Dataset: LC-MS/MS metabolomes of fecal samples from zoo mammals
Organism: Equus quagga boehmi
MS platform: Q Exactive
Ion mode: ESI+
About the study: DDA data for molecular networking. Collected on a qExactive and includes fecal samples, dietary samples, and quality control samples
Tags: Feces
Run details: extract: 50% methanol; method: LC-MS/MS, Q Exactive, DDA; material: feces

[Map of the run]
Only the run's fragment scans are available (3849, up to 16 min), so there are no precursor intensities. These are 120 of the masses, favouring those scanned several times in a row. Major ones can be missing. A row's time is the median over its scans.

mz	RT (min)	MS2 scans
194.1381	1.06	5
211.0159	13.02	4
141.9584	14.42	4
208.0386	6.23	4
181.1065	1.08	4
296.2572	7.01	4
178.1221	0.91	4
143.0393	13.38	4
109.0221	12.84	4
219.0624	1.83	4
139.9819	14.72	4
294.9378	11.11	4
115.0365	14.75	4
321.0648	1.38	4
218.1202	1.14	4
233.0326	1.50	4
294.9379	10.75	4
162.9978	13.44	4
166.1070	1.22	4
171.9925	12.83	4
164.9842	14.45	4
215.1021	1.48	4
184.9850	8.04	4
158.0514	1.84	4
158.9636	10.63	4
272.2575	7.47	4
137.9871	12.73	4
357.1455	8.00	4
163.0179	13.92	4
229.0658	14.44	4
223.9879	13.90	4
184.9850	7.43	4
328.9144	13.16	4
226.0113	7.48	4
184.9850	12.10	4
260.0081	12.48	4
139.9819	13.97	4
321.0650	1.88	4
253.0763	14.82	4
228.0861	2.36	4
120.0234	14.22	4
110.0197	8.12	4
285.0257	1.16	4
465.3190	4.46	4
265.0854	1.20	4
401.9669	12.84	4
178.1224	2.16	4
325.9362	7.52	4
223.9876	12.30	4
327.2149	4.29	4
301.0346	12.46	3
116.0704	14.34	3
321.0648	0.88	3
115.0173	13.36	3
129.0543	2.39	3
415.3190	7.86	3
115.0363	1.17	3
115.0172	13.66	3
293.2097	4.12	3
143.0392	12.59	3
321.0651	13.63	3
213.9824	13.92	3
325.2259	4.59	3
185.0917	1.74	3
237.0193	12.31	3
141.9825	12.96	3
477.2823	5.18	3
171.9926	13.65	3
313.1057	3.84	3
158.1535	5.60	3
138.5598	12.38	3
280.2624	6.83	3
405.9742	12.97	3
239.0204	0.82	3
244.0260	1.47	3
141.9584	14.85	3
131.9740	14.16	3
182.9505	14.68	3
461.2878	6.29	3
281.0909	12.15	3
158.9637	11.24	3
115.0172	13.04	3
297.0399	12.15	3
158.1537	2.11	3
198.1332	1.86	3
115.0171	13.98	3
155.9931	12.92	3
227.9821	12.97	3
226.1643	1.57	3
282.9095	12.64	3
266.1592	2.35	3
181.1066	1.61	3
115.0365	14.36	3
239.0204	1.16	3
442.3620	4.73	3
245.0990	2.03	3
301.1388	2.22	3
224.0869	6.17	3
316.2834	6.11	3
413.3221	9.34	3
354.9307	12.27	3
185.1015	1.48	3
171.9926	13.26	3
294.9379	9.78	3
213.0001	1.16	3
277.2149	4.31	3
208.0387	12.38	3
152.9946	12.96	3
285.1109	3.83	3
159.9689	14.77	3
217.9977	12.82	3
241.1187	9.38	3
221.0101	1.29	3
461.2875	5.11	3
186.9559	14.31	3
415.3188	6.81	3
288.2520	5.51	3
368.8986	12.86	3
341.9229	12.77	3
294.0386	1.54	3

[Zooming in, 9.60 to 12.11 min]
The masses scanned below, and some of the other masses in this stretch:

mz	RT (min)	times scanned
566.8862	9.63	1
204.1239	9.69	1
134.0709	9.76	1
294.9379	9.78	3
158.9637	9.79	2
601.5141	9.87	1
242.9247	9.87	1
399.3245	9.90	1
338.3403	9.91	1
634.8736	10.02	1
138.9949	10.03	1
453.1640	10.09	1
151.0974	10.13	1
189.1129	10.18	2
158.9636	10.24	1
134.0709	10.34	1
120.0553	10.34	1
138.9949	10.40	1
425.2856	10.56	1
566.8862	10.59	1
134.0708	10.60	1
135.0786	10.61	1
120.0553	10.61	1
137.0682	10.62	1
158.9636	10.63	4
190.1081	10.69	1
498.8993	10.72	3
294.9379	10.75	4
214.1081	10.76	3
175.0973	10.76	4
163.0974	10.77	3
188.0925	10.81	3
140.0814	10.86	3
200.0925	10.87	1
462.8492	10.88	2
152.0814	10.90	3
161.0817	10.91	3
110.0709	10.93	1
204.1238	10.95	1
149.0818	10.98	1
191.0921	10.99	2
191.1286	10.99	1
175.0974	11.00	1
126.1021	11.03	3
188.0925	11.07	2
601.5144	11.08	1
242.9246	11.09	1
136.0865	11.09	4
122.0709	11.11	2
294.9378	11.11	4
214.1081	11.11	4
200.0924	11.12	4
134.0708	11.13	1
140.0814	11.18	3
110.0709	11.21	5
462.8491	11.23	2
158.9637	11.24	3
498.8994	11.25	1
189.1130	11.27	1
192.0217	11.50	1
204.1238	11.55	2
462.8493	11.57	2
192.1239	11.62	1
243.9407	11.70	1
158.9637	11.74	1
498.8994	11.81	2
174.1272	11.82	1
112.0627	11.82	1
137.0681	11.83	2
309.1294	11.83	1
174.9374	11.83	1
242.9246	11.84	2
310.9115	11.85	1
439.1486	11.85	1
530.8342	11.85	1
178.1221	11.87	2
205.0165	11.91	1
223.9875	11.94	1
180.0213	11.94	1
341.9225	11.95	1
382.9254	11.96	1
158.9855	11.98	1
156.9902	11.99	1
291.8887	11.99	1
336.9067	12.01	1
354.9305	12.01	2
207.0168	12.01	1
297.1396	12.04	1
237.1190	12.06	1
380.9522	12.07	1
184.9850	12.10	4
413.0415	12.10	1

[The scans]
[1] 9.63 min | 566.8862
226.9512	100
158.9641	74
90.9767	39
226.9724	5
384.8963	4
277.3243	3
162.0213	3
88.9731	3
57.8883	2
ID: Reads as salt cluster ion. (p = 0.80)

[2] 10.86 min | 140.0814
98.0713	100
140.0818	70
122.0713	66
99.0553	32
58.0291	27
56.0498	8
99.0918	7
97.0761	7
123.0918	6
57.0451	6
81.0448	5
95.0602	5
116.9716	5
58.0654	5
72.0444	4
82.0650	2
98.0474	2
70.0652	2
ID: The ion is C6H10N3O+. (p = 0.99)

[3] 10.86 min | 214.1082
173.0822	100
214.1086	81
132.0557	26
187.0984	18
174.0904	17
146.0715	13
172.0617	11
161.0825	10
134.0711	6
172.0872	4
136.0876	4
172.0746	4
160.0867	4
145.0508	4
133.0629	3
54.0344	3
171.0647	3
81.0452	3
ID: The ion is C11H12N5+. (p = 1.00)

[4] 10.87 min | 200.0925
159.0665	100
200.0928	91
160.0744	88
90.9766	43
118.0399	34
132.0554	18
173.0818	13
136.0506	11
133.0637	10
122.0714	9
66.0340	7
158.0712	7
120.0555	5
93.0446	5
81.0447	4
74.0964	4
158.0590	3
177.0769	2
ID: The ion is C10H10N5+. (p = 0.95)

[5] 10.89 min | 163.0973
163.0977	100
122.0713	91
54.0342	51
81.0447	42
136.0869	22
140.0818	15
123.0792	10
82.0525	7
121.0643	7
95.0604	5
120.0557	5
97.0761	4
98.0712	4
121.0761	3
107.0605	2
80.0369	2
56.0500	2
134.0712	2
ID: The ion is C8H11N4+. (p = 1.00)

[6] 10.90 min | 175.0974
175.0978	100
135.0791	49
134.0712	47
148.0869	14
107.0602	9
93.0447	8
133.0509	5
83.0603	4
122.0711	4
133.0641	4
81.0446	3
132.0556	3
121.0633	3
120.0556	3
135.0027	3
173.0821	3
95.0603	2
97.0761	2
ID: The ion is C9H11N4+. (p = 0.97)

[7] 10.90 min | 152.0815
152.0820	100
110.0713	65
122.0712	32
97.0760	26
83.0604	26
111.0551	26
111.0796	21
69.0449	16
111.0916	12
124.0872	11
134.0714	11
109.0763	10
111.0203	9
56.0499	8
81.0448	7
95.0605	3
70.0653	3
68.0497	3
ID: The ion is C7H10N3O+. (p = 0.94)

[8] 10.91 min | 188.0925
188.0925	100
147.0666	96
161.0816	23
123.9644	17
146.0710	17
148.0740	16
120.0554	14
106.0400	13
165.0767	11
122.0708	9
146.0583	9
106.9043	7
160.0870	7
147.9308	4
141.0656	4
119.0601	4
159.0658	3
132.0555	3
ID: The ion is C9H10N5+. (p = 0.99)

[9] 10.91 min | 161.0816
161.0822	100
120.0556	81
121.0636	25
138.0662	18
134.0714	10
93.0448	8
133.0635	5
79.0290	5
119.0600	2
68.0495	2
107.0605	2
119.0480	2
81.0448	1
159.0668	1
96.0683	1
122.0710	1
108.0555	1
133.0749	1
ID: The ion is C8H9N4+. (p = 1.00)

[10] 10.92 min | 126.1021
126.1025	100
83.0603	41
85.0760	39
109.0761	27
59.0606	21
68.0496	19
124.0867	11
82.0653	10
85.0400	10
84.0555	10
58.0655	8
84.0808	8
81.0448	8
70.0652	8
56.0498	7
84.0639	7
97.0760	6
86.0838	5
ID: The ion is C6H12N3+. (p = 1.00)

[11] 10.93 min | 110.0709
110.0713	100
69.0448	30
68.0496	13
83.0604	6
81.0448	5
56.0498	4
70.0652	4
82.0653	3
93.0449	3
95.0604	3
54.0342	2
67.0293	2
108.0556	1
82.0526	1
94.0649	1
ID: The ion is C5H8N3+. (p = 1.00)

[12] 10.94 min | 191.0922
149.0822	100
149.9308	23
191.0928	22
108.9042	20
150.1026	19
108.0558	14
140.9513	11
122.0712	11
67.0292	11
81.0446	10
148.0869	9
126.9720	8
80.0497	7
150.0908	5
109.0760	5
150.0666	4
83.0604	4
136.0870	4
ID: The ion is C9H11N4O+. (p = 0.99)

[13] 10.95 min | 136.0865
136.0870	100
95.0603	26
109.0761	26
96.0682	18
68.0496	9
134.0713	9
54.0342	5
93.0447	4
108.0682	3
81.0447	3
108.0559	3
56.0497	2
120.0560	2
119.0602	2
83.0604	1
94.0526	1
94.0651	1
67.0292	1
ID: The ion is C7H10N3+. (p = 1.00)

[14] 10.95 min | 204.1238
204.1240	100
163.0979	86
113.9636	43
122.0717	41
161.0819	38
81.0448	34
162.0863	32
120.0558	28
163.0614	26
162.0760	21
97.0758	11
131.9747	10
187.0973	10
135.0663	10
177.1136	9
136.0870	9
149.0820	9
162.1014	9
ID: The ion is C10H14N5+. (p = 0.98)

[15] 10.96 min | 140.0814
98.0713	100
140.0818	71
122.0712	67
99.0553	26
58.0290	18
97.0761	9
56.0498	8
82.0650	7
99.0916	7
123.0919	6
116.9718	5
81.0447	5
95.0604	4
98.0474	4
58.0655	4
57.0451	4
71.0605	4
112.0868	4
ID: The ion is C6H10N3O+. (p = 0.99)

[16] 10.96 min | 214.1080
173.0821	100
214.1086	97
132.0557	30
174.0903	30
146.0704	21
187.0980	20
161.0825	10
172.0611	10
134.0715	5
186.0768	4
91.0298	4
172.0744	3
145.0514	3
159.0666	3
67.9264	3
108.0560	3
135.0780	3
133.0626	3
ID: The ion is C11H12N5+. (p = 1.00)

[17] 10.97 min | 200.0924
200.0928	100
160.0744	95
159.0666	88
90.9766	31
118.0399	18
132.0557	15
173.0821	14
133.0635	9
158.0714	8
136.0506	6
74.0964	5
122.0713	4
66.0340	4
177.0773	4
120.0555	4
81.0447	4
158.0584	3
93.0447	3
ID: The ion is C10H10N5+. (p = 0.95)

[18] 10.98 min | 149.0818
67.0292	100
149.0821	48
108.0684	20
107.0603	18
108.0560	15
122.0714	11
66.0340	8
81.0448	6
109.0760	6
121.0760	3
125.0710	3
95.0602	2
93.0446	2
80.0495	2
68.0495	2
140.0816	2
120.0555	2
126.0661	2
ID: The ion is C7H9N4+. (p = 1.00)

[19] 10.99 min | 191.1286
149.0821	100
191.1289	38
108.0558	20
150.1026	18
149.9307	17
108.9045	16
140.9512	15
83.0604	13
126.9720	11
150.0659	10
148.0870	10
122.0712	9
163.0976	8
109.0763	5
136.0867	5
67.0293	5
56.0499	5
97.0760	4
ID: Neutral losses: C3H6 to 149.0821. Likely formula C10H14N4 ([M+H]+, ion C10H15N4+). (p = 0.79)

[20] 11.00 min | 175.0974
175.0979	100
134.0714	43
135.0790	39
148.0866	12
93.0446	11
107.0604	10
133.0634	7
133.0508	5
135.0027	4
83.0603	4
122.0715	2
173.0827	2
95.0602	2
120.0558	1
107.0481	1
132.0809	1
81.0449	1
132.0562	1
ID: The ion is C9H11N4+. (p = 1.00)

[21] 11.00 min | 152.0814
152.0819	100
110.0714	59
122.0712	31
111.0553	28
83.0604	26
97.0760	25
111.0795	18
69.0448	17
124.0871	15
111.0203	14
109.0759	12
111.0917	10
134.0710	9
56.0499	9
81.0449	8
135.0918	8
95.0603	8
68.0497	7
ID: The ion is C7H10N3O+. (p = 0.94)

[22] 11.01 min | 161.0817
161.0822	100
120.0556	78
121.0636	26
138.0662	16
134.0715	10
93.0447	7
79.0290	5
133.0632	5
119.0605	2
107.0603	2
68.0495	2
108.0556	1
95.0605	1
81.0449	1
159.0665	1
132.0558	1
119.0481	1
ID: The ion is C8H9N4+. (p = 1.00)

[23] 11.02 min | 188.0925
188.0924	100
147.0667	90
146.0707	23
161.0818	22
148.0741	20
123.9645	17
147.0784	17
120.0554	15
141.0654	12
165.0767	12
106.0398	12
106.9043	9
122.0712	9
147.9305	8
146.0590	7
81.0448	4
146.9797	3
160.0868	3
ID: The ion is C9H10N5+. (p = 0.99)

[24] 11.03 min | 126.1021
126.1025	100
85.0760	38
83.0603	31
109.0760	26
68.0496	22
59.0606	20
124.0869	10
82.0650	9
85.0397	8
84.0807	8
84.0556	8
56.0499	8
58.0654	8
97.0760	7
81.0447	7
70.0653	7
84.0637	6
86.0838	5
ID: The ion is C6H12N3+. (p = 1.00)

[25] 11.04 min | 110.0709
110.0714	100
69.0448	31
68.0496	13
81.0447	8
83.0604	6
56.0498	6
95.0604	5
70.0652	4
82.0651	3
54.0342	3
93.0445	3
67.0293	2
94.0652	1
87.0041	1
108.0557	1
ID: The ion is C5H8N3+. (p = 1.00)

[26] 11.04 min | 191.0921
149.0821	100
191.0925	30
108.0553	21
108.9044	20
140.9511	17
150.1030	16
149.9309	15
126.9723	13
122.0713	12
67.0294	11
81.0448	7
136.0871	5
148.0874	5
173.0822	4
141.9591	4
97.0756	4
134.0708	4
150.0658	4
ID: The ion is C9H11N4O+. (p = 0.99)

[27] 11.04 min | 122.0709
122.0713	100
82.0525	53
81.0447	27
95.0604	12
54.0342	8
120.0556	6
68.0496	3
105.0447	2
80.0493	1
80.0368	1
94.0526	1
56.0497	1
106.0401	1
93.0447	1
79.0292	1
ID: The ion is C6H8N3+. (p = 1.00)

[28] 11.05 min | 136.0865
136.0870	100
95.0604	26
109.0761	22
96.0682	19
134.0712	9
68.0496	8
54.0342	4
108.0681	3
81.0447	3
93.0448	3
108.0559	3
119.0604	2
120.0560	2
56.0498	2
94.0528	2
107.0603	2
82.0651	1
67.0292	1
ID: The ion is C7H10N3+. (p = 1.00)

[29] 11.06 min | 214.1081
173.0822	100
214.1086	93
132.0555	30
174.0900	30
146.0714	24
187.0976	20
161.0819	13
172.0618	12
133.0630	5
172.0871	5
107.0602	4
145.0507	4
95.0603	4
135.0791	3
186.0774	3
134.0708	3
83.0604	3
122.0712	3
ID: The ion is C11H12N5+. (p = 1.00)

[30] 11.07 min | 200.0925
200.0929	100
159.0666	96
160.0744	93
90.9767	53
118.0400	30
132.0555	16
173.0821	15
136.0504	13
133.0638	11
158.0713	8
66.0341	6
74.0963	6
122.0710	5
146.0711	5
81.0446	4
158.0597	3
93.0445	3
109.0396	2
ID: The ion is C10H10N5+. (p = 0.95)

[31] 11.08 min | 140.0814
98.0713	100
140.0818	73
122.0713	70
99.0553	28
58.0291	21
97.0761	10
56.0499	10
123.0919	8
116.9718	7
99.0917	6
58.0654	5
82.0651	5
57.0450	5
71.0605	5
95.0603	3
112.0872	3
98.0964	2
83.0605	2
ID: The ion is C6H10N3O+. (p = 0.99)

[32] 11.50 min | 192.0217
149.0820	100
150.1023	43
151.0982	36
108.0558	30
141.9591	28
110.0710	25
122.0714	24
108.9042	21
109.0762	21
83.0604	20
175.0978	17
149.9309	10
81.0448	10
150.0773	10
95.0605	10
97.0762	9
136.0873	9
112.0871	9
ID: Not annotated.

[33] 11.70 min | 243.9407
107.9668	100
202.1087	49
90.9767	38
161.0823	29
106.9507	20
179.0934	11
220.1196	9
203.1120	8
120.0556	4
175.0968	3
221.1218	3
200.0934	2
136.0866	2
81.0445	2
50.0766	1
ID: Probably not a sample metabolite as such: salt cluster ion, C2H2NO7Na4+. (p = 0.96)

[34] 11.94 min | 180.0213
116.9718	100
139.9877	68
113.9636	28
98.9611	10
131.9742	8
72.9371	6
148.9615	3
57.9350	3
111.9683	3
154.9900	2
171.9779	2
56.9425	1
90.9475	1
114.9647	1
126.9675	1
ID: Reads as inorganic or metal-containing ion. (p = 0.80)

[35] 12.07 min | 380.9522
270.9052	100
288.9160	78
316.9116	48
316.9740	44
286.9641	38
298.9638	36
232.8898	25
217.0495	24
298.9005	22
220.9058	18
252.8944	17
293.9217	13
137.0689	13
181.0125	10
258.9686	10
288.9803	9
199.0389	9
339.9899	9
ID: Reads as inorganic or metal-containing ion. (p = 0.80)

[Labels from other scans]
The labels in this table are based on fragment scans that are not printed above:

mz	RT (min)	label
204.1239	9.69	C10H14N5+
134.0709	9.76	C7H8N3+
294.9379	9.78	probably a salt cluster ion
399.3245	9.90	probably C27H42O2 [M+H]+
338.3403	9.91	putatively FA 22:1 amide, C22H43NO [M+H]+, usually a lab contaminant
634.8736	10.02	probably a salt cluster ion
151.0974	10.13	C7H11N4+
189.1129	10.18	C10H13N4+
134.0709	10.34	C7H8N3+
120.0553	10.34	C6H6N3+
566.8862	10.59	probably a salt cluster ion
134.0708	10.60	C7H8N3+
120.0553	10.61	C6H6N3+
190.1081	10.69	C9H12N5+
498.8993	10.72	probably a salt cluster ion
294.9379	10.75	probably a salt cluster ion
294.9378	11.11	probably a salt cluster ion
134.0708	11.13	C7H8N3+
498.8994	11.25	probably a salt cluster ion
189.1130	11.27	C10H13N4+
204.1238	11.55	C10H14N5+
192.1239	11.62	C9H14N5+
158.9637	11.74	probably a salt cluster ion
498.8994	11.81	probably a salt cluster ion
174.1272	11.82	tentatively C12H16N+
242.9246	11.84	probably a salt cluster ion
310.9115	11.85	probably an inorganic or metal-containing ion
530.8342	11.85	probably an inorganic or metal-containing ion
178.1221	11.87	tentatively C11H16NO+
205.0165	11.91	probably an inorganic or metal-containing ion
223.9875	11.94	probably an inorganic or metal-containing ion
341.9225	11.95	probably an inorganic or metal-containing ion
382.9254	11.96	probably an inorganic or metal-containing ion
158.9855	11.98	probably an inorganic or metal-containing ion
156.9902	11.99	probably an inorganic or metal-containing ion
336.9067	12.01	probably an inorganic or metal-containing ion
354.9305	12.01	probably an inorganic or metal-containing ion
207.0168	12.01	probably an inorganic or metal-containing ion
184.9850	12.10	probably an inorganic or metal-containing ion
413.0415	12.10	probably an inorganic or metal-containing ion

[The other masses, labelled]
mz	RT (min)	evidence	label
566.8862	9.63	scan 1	probably a salt cluster ion
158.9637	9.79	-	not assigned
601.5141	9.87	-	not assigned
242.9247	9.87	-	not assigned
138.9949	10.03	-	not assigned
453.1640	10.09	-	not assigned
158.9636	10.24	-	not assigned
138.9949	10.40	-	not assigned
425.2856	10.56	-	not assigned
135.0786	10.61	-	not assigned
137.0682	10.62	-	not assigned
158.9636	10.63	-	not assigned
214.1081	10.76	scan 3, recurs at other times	C11H12N5+ (perhaps background, or a peak's tail)
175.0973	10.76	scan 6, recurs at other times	C9H11N4+ (perhaps background, or a peak's tail)
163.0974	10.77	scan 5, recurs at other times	C8H11N4+ (perhaps background, or a peak's tail)
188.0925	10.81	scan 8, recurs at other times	C9H10N5+ (perhaps background, or a peak's tail)
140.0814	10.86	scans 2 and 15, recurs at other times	C6H10N3O+ (perhaps background, or a peak's tail)
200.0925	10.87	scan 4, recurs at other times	C10H10N5+ (perhaps background, or a peak's tail)
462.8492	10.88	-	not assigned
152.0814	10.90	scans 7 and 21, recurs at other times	C7H10N3O+ (perhaps background, or a peak's tail)
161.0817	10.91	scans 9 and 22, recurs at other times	C8H9N4+ (perhaps background, or a peak's tail)
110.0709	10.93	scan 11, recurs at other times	C5H8N3+ (perhaps background, or a peak's tail)
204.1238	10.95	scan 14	C10H14N5+
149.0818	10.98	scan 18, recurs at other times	C7H9N4+ (perhaps background, or a peak's tail)
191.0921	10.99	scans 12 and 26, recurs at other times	C9H11N4O+ (perhaps background, or a peak's tail)
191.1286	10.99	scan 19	probably C10H14N4 [M+H]+
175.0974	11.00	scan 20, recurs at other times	C9H11N4+ (perhaps background, or a peak's tail)
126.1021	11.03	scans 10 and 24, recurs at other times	C6H12N3+ (perhaps background, or a peak's tail)
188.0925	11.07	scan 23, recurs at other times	C9H10N5+ (perhaps background, or a peak's tail)
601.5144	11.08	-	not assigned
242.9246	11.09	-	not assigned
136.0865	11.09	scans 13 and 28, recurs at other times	C7H10N3+ (perhaps background, or a peak's tail)
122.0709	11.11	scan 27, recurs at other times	C6H8N3+ (perhaps background, or a peak's tail)
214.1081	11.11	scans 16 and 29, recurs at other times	C11H12N5+ (perhaps background, or a peak's tail)
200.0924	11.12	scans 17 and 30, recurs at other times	C10H10N5+ (perhaps background, or a peak's tail)
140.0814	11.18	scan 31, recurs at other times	C6H10N3O+ (perhaps background, or a peak's tail)
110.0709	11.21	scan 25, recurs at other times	C5H8N3+ (perhaps background, or a peak's tail)
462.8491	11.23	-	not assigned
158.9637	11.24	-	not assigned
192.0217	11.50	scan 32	not assigned
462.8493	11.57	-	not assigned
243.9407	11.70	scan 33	probably a salt cluster ion
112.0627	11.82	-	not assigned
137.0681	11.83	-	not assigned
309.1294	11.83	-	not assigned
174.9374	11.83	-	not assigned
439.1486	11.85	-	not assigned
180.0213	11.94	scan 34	probably an inorganic or metal-containing ion
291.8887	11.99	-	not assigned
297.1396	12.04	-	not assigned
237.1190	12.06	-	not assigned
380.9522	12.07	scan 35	probably an inorganic or metal-containing ion